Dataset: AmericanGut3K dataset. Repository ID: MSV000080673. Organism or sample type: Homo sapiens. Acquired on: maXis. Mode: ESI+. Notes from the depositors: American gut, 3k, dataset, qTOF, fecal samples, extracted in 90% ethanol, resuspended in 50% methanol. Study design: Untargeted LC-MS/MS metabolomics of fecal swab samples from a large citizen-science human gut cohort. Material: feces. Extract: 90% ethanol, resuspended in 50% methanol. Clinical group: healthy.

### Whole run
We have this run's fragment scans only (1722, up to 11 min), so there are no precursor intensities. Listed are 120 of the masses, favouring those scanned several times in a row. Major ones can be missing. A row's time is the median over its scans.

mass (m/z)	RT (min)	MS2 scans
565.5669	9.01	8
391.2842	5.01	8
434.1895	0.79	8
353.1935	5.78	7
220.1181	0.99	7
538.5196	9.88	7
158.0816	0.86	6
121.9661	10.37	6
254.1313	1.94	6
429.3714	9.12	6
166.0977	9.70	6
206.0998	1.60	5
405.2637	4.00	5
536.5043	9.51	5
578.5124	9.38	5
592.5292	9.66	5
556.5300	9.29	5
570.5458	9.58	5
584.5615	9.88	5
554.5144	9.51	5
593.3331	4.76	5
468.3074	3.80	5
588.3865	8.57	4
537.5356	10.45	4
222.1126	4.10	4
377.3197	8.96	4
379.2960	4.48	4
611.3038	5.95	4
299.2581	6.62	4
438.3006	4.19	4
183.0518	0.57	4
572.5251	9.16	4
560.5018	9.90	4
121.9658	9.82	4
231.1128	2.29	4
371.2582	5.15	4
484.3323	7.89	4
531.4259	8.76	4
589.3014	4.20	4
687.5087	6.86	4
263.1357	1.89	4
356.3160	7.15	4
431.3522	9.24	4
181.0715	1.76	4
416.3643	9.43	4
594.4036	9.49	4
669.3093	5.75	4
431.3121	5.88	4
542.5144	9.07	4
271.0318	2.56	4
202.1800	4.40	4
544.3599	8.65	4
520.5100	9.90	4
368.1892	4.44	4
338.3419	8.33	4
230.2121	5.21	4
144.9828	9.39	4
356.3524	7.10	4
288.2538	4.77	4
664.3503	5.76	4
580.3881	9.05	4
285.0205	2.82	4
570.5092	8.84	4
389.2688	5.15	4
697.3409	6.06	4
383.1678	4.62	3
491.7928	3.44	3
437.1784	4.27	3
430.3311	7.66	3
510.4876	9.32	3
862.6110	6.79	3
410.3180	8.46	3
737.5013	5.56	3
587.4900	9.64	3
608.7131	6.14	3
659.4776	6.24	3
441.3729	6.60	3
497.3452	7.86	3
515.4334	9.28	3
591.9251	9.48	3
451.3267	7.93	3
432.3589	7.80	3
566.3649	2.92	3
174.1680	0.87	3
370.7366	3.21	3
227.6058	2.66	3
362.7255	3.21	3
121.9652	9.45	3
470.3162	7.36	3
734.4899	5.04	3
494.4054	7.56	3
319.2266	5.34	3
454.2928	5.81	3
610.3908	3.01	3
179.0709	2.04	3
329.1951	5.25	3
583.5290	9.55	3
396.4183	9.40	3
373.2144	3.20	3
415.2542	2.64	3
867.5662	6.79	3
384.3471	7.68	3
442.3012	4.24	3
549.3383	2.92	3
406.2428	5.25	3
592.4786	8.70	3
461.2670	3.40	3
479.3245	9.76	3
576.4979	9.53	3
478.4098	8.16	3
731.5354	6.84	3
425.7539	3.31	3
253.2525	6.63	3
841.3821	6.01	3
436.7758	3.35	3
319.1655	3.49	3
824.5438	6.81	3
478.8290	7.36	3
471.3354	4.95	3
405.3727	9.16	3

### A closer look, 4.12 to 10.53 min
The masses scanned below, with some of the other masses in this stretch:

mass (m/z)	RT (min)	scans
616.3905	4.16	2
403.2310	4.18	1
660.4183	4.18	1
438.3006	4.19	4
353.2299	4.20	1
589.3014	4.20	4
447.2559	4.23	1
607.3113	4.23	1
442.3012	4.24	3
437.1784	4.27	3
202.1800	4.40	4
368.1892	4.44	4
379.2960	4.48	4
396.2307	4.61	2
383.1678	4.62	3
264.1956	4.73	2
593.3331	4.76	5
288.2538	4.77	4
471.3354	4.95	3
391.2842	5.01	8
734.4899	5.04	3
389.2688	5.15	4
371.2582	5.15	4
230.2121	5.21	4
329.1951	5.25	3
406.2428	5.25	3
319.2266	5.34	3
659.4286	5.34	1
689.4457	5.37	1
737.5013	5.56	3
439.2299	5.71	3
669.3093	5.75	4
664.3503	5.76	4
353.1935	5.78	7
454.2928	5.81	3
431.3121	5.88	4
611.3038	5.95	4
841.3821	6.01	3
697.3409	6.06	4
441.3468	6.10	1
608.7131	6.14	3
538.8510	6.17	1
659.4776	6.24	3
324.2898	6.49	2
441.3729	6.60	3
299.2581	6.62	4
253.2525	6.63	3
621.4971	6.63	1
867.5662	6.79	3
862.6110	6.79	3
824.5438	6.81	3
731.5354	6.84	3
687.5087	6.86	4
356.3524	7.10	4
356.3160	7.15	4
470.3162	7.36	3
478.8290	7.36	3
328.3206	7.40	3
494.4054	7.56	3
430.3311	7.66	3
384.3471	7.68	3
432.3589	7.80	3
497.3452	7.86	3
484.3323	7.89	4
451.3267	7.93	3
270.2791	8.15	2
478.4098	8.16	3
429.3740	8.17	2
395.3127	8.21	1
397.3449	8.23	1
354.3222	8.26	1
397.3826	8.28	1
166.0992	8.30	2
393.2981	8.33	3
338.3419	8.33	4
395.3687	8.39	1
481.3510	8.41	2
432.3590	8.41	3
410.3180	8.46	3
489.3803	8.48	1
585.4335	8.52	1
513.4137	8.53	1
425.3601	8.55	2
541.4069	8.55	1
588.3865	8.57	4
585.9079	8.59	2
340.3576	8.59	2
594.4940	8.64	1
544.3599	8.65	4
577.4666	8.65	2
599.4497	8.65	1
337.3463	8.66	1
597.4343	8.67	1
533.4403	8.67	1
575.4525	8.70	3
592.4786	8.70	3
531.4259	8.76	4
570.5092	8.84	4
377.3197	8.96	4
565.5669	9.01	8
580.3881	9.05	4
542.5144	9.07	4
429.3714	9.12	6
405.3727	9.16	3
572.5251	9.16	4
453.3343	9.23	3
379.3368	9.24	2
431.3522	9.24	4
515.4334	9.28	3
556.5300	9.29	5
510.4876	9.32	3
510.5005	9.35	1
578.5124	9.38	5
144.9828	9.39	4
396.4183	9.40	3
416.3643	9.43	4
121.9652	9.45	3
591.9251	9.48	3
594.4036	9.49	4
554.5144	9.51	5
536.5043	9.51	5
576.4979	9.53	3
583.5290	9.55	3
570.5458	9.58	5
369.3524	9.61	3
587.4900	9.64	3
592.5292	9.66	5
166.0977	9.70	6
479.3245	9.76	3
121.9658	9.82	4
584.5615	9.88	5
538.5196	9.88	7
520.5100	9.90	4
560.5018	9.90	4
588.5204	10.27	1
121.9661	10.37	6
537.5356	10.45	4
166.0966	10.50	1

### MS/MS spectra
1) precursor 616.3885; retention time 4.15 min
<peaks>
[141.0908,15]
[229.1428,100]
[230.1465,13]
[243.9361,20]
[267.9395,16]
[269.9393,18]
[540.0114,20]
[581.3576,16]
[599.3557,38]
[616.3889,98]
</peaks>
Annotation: Ion formula probably C28H58NO13+. This scan alone may not settle the call.

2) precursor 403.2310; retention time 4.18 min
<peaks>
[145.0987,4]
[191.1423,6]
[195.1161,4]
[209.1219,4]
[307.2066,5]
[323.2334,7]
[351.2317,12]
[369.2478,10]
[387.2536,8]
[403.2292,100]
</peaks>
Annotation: Ion formula probably C24H35O3S+. This scan alone may not settle the call.

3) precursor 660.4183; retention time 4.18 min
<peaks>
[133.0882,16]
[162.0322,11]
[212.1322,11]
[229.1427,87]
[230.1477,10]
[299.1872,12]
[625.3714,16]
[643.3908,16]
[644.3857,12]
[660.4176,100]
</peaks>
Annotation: Ion formula probably C30H62NO14+. This scan alone may not settle the call. Estimated probability 0.73.
Annotated peaks: 133.0882 C9H11N+• | 229.1427 C12H21O4+ | 299.1872 C19H25NO2+• | 643.3908 C30H59O14+ (loss of NH3) | 644.3857 C29H58NO14+ (loss of CH4) | 660.4176 C30H62NO14+ (precursor)

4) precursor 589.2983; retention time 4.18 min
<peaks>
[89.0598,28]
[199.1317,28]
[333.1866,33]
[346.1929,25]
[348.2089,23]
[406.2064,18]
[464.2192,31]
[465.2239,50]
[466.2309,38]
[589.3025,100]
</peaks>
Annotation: Small ions: 89.0598 C4H9O2+. Commonly read as 89.0598 (polyethylene glycol unit), though other structures fit.

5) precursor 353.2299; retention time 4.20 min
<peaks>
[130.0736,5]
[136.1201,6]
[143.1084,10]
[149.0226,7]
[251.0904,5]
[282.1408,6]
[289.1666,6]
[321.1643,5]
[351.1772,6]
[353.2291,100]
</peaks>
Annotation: The ion is C18H34NaO5+. Another ion of the same compound would help confirm this.

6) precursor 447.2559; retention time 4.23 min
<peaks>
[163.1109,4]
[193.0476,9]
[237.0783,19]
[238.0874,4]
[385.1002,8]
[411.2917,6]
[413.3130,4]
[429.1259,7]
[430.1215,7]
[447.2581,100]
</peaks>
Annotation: Ion formula probably C20H40NaO9+. Another ion of the same compound would help confirm this.

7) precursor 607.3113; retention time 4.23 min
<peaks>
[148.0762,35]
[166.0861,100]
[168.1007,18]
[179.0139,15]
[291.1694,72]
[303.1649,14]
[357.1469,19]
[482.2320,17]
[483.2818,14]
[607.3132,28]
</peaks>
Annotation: Ion formula probably C33H43N4O7+. Estimated probability 0.84. Class: Tetrapyrroles and derivatives. This scan alone may not settle the call.
Annotated peaks: 148.0762 C9H10NO+ | 166.0861 C9H12NO2+ | 168.1007 C9H14NO2+ | 291.1694 C16H23N2O3+ | 303.1649 C12H23N4O5+ | 357.1469 C24H21O3+ | 482.2320 C31H32NO4+ | 607.3132 C33H43N4O7+ (precursor)

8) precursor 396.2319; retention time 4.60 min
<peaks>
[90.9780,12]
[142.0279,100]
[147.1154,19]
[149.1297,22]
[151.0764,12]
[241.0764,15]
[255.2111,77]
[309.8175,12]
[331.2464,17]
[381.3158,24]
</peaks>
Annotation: Ion formula probably C20H34N3O3S+. Estimated probability 0.66.
Annotated peaks: 241.0764 C11H15NO3S+• | 255.2111 C19H27+

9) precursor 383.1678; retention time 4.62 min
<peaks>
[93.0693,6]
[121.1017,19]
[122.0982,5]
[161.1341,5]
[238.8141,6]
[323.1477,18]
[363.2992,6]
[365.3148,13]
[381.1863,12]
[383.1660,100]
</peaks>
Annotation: Ion formula probably C17H28NaO8+.

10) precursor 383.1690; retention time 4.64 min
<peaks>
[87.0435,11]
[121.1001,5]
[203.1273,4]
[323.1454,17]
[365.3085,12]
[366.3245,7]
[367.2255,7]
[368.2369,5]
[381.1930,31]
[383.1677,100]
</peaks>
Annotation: Ion formula probably C17H28NaO8+. This scan alone may not settle the call.

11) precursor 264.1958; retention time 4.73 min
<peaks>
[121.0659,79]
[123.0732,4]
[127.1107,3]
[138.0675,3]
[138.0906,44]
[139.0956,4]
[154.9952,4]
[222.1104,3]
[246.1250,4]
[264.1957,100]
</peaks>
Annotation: The ion is C16H26NO2+. This scan alone may not settle the call.

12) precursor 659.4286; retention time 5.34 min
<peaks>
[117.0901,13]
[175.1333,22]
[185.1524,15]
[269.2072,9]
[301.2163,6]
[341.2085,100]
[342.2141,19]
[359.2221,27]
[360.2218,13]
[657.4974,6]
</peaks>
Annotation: Ion formula probably C40H60NaO6+. Estimated probability 0.77.
Annotated peaks: 117.0901 C6H13O2+ | 175.1333 C9H19O3+ | 185.1524 C11H21O2+ | 301.2163 C20H29O2+ | 341.2085 C20H30NaO3+ | 359.2221 C22H31O4+

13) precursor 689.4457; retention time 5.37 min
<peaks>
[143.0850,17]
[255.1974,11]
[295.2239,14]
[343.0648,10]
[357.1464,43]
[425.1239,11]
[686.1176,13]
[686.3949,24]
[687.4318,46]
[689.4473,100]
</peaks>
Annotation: Small ions: 143.0850 C11H11+.

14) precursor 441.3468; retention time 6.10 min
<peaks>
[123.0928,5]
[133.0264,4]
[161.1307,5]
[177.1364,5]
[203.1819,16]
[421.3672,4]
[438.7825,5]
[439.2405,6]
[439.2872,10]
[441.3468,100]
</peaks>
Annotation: Ion formula probably C28H45N2O2+. This scan alone may not settle the call.

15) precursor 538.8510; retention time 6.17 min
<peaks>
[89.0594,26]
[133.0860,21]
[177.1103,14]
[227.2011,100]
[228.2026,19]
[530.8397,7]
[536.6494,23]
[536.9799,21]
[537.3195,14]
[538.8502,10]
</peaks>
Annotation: Small ions: 133.0860 C6H13O3+, 89.0594 C4H9O2+. Commonly read as 133.0860 (polyethylene glycol unit), 89.0594 (polyethylene glycol unit), though other structures fit.

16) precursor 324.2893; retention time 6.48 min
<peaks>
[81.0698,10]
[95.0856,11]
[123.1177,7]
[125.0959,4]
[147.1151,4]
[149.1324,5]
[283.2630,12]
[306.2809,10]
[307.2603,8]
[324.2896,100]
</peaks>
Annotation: The ion is C20H38NO2+. Estimated probability 1.00.
Annotated peaks: 81.0698 C6H9+ | 95.0856 C7H11+ | 125.0959 C8H13O+ | 149.1324 C11H17+ | 283.2630 C18H35O2+ (loss of C2H3N) | 324.2896 C20H38NO2+ (precursor)

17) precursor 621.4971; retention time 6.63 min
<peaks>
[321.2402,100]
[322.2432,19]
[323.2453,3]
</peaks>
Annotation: Ion formula probably C36H68NaO6+. What was isolated is the M+2 isotope of that ion. Estimated probability 0.62.

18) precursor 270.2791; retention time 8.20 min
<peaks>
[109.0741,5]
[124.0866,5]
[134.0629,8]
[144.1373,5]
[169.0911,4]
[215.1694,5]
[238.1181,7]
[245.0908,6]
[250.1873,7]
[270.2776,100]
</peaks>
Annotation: The ion is C17H36NO+. This scan alone may not settle the call.

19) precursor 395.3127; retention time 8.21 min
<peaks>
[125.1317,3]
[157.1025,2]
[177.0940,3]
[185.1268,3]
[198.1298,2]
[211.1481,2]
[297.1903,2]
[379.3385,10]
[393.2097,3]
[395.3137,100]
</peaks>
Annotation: Ion formula probably C22H44NaO4+. Another ion of the same compound would help confirm this.

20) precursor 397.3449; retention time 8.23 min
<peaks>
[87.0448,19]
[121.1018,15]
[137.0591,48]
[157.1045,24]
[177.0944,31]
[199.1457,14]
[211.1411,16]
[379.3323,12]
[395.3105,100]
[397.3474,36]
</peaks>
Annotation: Ion formula probably C28H45O+. This scan alone may not settle the call. Much of the strong signal is not assigned to this ion.

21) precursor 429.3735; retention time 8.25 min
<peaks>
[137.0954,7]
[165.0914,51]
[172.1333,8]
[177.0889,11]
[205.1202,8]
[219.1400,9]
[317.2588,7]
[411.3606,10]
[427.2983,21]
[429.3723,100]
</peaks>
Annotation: Ion formula probably C29H49O2+.

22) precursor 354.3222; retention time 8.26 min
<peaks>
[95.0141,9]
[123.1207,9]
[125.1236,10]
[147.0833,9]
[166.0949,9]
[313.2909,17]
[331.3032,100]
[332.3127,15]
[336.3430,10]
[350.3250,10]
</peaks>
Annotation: Unassigned.

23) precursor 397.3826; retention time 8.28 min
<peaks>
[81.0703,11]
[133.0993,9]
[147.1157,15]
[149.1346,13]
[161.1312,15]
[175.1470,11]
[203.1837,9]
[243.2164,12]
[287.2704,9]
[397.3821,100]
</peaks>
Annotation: Ion formula probably C29H49+.

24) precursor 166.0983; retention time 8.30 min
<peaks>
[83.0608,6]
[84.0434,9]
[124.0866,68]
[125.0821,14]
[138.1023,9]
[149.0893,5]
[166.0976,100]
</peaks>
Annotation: Likely formula C8H11N3O ([M+H]+, ion C8H12N3O+). Estimated probability 0.82.
Annotated peaks: 83.0608 C4H7N2+ (loss of C4H5NO) | 84.0434 C4H6NO+ (loss of C4H6N2) | 124.0866 C6H10N3+ (loss of C2H2O) | 138.1023 C7H12N3+ (loss of CO) | 166.0976 C8H12N3O+ (precursor)
Ranked candidates for C8H11N3O [M+H]+: N-(2,4-diaminophenyl)acetamide, CC(=O)Nc1ccc(N)cc1N 6% | CC(=O)Nc1ccc(C)c(N)n1 (in silico) 5% | CC(=O)Nc1nc(N)ccc1C (in silico) 4% | CC(=O)Nc1cc(C)cc(N)n1 (in silico) 4% | not listed 81%

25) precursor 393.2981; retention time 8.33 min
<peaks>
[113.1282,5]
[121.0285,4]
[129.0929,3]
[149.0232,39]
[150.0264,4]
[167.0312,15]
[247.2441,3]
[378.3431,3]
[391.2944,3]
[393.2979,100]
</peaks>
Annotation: Ion formula probably C24H41O4+. This scan alone may not settle the call. Estimated probability 0.79.
Annotated peaks: 121.0285 C7H5O2+ | 149.0232 C8H5O3+ | 393.2979 C24H41O4+ (precursor)

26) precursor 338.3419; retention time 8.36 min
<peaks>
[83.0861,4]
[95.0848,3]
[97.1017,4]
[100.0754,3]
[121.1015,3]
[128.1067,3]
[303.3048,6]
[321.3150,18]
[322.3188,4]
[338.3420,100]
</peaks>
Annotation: A weak lead: FA 22:1 amide, C22H43NO, [M+H]+. Estimated probability 0.51.
Annotated peaks: 83.0861 C6H11+ | 95.0848 C7H11+ | 97.1017 C7H13+ | 100.0754 C5H10NO+ | 121.1015 C9H13+ | 128.1067 C7H14NO+ | 303.3048 C22H39+ (loss of H2O + NH3) | 321.3150 C22H41O+ (loss of NH3) | 338.3420 C22H44NO+ (precursor)

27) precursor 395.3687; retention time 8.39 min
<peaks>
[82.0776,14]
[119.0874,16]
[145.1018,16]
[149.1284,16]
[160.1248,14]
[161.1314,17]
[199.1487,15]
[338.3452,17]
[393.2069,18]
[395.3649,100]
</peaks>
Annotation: Ion formula probably C29H47+. This scan alone may not settle the call.

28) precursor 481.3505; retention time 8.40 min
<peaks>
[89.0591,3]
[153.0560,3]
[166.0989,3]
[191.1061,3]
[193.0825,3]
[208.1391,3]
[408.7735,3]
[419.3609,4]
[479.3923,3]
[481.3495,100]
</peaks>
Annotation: Ion formula probably C26H50NaO6+. Another ion of the same compound would help confirm this.

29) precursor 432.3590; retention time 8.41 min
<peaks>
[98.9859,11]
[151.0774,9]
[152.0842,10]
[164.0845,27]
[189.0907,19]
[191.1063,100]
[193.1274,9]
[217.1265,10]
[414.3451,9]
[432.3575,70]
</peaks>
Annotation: Formula candidates: C26H46N3O2+ 0.24.

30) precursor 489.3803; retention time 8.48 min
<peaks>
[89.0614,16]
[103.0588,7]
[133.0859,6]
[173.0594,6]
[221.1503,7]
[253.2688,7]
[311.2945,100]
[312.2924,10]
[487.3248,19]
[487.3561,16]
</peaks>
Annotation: The ion is C27H53O7+. This scan alone may not settle the call. Estimated probability 0.94.
Annotated peaks: 173.0594 C11H9O2+ | 311.2945 C20H39O2+

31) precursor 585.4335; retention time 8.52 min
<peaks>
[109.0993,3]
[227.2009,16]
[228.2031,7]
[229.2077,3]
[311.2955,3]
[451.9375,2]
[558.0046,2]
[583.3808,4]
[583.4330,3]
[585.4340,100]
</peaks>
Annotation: Ion formula probably C33H61O8+. This scan alone may not settle the call.

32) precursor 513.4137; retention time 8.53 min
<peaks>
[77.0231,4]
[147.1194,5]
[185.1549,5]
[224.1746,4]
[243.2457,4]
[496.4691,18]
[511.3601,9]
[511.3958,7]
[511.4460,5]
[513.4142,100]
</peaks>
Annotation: Ion formula probably C28H58NaO6+. Another ion of the same compound would help confirm this.

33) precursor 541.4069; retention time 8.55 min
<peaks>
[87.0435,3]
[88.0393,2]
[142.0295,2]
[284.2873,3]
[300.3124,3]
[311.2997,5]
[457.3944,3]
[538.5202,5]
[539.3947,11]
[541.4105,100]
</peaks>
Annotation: Small ions: 88.0393 C3H6NO2+, 87.0435 C4H7O2+.

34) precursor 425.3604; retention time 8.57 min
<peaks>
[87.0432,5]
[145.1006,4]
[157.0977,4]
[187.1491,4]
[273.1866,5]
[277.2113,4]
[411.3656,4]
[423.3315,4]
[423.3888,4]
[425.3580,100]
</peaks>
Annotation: Ion formula probably C24H50NaO4+. Another ion of the same compound would help confirm this.

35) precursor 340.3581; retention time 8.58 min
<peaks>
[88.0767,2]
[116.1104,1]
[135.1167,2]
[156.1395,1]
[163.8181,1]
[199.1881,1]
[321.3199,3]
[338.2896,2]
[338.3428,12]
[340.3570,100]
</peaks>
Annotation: The ion is C22H46NO+. This scan alone may not settle the call.

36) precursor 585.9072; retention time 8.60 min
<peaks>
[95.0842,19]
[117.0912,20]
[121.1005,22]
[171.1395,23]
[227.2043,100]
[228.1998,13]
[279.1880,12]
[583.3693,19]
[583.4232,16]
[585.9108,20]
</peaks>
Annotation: Small ions: 121.1005 C9H13+, 117.0912 C6H13O2+.

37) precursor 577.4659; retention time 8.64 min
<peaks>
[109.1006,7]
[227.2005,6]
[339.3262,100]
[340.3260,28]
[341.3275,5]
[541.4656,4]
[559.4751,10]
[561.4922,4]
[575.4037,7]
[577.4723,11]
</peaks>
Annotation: Ion formula probably C32H65O8+. This scan alone may not settle the call. Estimated probability 0.81.
Annotated peaks: 109.1006 C8H13+ | 227.2005 C14H27O2+ | 339.3262 C22H43O2+ | 577.4723 C32H65O8+ (precursor)
Ranked candidates for C32H64O8 [M+H]+: CCCCCCCCCCCCCCCCCC(=O)OCCCCOCCOCCOCCOCCOCCO 10% | CCCCCCCCC=CCCCCCCCCOCCOCCOCCOCCOCCOCCOCCO 3% | not listed 87%

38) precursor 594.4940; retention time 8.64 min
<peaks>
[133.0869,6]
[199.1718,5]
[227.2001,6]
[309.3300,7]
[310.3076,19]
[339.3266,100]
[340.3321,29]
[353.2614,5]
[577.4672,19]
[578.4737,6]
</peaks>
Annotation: Likely formula C32H64O8 ([M+NH4]+, ion C32H68NO8+).

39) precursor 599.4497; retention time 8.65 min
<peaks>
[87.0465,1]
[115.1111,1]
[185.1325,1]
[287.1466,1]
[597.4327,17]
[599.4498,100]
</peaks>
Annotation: Appears at about the same time as scan 38, and together they fit one molecule, C32H64O8, as [M+NH4]+ there and [M+Na]+ here. The ion is then C32H64NaO8+.

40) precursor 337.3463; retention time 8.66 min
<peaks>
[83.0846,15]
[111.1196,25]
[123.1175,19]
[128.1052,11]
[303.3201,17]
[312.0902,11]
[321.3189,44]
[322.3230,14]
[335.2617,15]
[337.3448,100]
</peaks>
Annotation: Ion formula probably C23H45O+.

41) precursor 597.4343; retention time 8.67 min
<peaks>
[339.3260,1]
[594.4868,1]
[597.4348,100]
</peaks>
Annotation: Ion formula probably C32H62NaO8+. Another ion of the same compound would help confirm this. Estimated probability 0.75.
Annotated peaks: 339.3260 C22H43O2+ | 597.4348 C32H62NaO8+ (precursor)

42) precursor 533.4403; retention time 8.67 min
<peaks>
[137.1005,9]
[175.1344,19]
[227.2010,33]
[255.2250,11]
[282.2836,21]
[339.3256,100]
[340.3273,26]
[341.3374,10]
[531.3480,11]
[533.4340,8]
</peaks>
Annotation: Likely formula C30H60O7 ([M+H]+, ion C30H61O7+). This scan alone may not settle the call. Estimated probability 0.92.
Annotated peaks: 227.2010 C14H27O2+ | 339.3256 C22H43O2+ | 533.4340 C30H61O7+ (precursor)
Ranked candidates for C30H60O7 [M+H]+: CCCCCCCCCCCCCCCCCCCC(=O)OCCOCCOCCOCCOCCO (in silico) 13% | not listed 87%

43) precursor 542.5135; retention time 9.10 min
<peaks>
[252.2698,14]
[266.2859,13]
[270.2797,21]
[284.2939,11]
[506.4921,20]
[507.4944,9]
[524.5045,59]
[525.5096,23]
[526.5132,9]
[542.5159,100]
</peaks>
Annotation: Likely formula C33H67NO4 ([M+H]+, ion C33H68NO4+). Estimated probability 0.95. Class: Sphingolipids.
Annotated peaks: 284.2939 C18H38NO+ | 506.4921 C33H64NO2+ (loss of 2 H2O) | 524.5045 C33H66NO3+ (loss of H2O) | 542.5159 C33H68NO4+ (precursor)

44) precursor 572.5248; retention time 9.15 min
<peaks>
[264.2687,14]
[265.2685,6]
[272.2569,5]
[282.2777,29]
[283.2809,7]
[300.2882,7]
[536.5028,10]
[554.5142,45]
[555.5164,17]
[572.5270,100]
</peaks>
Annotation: Likely formula C34H69NO5 ([M+H]+, ion C34H70NO5+). Estimated probability 0.95.
Annotated peaks: 264.2687 C18H34N+ | 272.2569 C16H34NO2+ | 282.2777 C18H36NO+ | 300.2882 C18H38NO2+ | 536.5028 C34H66NO3+ (loss of 2 H2O) | 554.5142 C34H68NO4+ (loss of H2O) | 572.5270 C34H70NO5+ (precursor)

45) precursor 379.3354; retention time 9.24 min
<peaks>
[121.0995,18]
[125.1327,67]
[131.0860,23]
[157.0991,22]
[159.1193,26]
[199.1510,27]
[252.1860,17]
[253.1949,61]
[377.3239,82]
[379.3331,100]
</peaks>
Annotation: Ion formula probably C28H43+. Another ion of the same compound would help confirm this.

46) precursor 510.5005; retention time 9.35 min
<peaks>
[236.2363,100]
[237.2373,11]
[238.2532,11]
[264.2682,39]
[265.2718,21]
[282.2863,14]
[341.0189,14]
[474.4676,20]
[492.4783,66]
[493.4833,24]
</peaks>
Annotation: No annotation.

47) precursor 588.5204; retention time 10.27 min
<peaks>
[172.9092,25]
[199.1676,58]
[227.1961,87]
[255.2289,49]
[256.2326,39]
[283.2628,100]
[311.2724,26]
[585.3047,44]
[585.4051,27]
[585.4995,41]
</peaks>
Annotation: Ion formula probably C34H70NO6+. This scan alone may not settle the call.

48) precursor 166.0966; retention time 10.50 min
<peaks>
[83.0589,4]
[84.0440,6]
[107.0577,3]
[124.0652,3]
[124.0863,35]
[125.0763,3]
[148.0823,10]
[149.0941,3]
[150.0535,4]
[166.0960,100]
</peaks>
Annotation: Mass differences fit C2H2O to 124.0863. Small ions: 124.0863 C6H10N3+, 84.0440 C4H6NO+. Commonly read as 84.0440 (glutamate or glutamine fragment), though other structures fit.

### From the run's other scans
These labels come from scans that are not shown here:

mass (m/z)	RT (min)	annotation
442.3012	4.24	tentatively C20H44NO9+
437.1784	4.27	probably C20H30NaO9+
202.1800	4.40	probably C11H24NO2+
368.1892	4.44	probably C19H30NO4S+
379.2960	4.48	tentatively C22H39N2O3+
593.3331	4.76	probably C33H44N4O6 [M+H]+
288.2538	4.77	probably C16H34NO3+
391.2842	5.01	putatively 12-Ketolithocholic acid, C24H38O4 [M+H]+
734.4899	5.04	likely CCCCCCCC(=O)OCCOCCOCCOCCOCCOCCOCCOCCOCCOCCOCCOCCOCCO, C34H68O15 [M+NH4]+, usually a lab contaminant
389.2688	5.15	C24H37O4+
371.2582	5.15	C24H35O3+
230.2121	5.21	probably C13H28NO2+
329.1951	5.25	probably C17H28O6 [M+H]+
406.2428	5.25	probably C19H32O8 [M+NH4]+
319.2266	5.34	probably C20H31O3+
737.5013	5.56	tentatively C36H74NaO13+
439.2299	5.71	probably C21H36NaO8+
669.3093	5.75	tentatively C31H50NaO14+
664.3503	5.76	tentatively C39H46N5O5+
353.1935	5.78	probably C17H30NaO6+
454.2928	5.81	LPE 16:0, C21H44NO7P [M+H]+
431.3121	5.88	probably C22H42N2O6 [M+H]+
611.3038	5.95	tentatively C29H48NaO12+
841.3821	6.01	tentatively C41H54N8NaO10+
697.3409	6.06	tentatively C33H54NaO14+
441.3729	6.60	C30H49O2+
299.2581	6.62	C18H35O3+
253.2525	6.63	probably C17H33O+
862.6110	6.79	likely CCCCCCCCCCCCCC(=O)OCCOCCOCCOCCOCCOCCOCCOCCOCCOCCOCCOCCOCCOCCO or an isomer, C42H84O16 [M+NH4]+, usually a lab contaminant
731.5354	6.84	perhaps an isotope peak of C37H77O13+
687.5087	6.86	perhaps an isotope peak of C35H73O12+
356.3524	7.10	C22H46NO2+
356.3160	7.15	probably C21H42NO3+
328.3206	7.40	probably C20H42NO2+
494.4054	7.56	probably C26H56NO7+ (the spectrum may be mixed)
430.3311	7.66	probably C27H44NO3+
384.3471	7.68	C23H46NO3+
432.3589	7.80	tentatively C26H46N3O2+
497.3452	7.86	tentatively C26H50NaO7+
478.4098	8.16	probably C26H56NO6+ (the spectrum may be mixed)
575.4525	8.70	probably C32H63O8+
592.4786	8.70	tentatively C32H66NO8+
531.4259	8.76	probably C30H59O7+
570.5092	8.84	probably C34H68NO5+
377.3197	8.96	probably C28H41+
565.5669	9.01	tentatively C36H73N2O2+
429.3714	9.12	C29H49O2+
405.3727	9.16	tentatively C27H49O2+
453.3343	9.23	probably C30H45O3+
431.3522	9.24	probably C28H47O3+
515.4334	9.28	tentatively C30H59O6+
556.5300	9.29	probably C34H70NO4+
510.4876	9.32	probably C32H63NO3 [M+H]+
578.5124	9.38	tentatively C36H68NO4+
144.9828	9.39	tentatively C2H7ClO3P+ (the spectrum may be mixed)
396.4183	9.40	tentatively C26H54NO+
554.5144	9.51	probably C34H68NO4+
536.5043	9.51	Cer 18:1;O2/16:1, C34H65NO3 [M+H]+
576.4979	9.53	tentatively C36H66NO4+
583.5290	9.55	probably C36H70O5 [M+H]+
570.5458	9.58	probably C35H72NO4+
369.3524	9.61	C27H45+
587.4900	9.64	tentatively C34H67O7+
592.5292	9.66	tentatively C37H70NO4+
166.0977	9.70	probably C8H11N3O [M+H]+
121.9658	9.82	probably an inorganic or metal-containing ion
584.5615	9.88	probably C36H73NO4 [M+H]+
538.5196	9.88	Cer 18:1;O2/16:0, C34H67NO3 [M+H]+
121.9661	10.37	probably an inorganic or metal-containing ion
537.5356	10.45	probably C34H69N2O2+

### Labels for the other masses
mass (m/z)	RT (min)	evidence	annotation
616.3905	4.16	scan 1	tentatively C28H58NO13+
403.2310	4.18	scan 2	tentatively C24H35O3S+
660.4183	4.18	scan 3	tentatively C30H62NO14+
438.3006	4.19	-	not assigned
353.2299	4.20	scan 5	probably C18H34NaO5+
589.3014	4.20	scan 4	not assigned
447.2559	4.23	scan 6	tentatively C20H40NaO9+
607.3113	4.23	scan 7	tentatively C33H43N4O7+
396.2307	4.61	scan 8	tentatively C20H34N3O3S+
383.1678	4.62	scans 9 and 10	tentatively C17H28NaO8+
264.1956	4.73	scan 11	probably C16H26NO2+
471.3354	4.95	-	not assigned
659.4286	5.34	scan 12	tentatively C40H60NaO6+
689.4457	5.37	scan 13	not assigned
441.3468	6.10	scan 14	tentatively C28H45N2O2+
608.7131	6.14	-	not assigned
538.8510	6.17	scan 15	not assigned
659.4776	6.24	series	probably an ethoxylated polymer, one of a series with steps of C2H4O
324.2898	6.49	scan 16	C20H38NO2+
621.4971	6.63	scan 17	perhaps an isotope peak of C36H68NaO6+
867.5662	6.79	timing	probably [M+Na]+ of the molecule that gives 862.6110 (C42H84O16), usually a lab contaminant
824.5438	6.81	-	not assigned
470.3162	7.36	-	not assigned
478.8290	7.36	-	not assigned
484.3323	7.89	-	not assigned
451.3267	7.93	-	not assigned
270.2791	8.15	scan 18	probably C17H36NO+
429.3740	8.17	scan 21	tentatively C29H49O2+
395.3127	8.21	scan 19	tentatively C22H44NaO4+
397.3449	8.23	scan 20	tentatively C28H45O+ (the spectrum may be mixed)
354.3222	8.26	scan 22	not assigned
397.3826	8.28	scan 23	tentatively C29H49+
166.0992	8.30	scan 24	probably C8H11N3O [M+H]+
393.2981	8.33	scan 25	tentatively C24H41O4+
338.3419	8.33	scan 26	tentatively FA 22:1 amide, C22H43NO [M+H]+, usually a lab contaminant
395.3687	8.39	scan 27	tentatively C29H47+
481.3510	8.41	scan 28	tentatively C26H50NaO6+
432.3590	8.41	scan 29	not assigned
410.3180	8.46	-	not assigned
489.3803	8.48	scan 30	probably C27H53O7+
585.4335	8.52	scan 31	tentatively C33H61O8+
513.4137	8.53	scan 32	tentatively C28H58NaO6+
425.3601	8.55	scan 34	tentatively C24H50NaO4+
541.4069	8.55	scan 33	not assigned
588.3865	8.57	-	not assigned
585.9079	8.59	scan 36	not assigned
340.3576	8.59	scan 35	probably C22H46NO+
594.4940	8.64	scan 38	probably C32H64O8 [M+NH4]+
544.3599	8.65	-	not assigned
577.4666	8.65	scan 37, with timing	probably [M+H]+ of the molecule that gives 594.4940 (C32H64O8)
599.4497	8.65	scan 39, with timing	probably [M+Na]+ of the molecule that gives 594.4940 (C32H64O8)
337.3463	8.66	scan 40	tentatively C23H45O+
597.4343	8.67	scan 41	tentatively C32H62NaO8+
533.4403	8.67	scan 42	probably C30H60O7 [M+H]+
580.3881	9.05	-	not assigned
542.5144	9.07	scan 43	probably C33H67NO4 [M+H]+
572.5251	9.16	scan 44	probably C34H69NO5 [M+H]+
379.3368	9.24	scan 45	tentatively C28H43+
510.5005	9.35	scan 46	not assigned
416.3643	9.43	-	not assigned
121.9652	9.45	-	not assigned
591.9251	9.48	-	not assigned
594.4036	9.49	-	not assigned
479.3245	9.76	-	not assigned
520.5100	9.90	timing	probably [M+H-H2O]+ of the molecule that gives 538.5196 (Cer 18:1;O2/16:0)
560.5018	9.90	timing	probably [M+Na]+ of the molecule that gives 538.5196 (Cer 18:1;O2/16:0)
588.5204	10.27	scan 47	tentatively C34H70NO6+
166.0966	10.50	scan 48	not assigned

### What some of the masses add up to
- At 6.79 min, 2 masses probably come from one molecule, likely CCCCCCCCCCCCCC(=O)OCCOCCOCCOCCOCCOCCOCCOCCOCCOCCOCCOCCOCCOCCO or an isomer (C42H84O16), usually a lab contaminant: 862.6110 [M+NH4]+ and 867.5662 [M+Na]+.
- At 8.64 min, 3 masses probably come from one molecule, C32H64O8: 594.4940 [M+NH4]+, 577.4666 [M+H]+ and 599.4497 [M+Na]+.
- At 9.88 min, 3 masses probably come from one molecule, Cer 18:1;O2/16:0 (C34H67NO3): 538.5196 [M+H]+, 560.5018 [M+Na]+ and 520.5100 [M+H-H2O]+.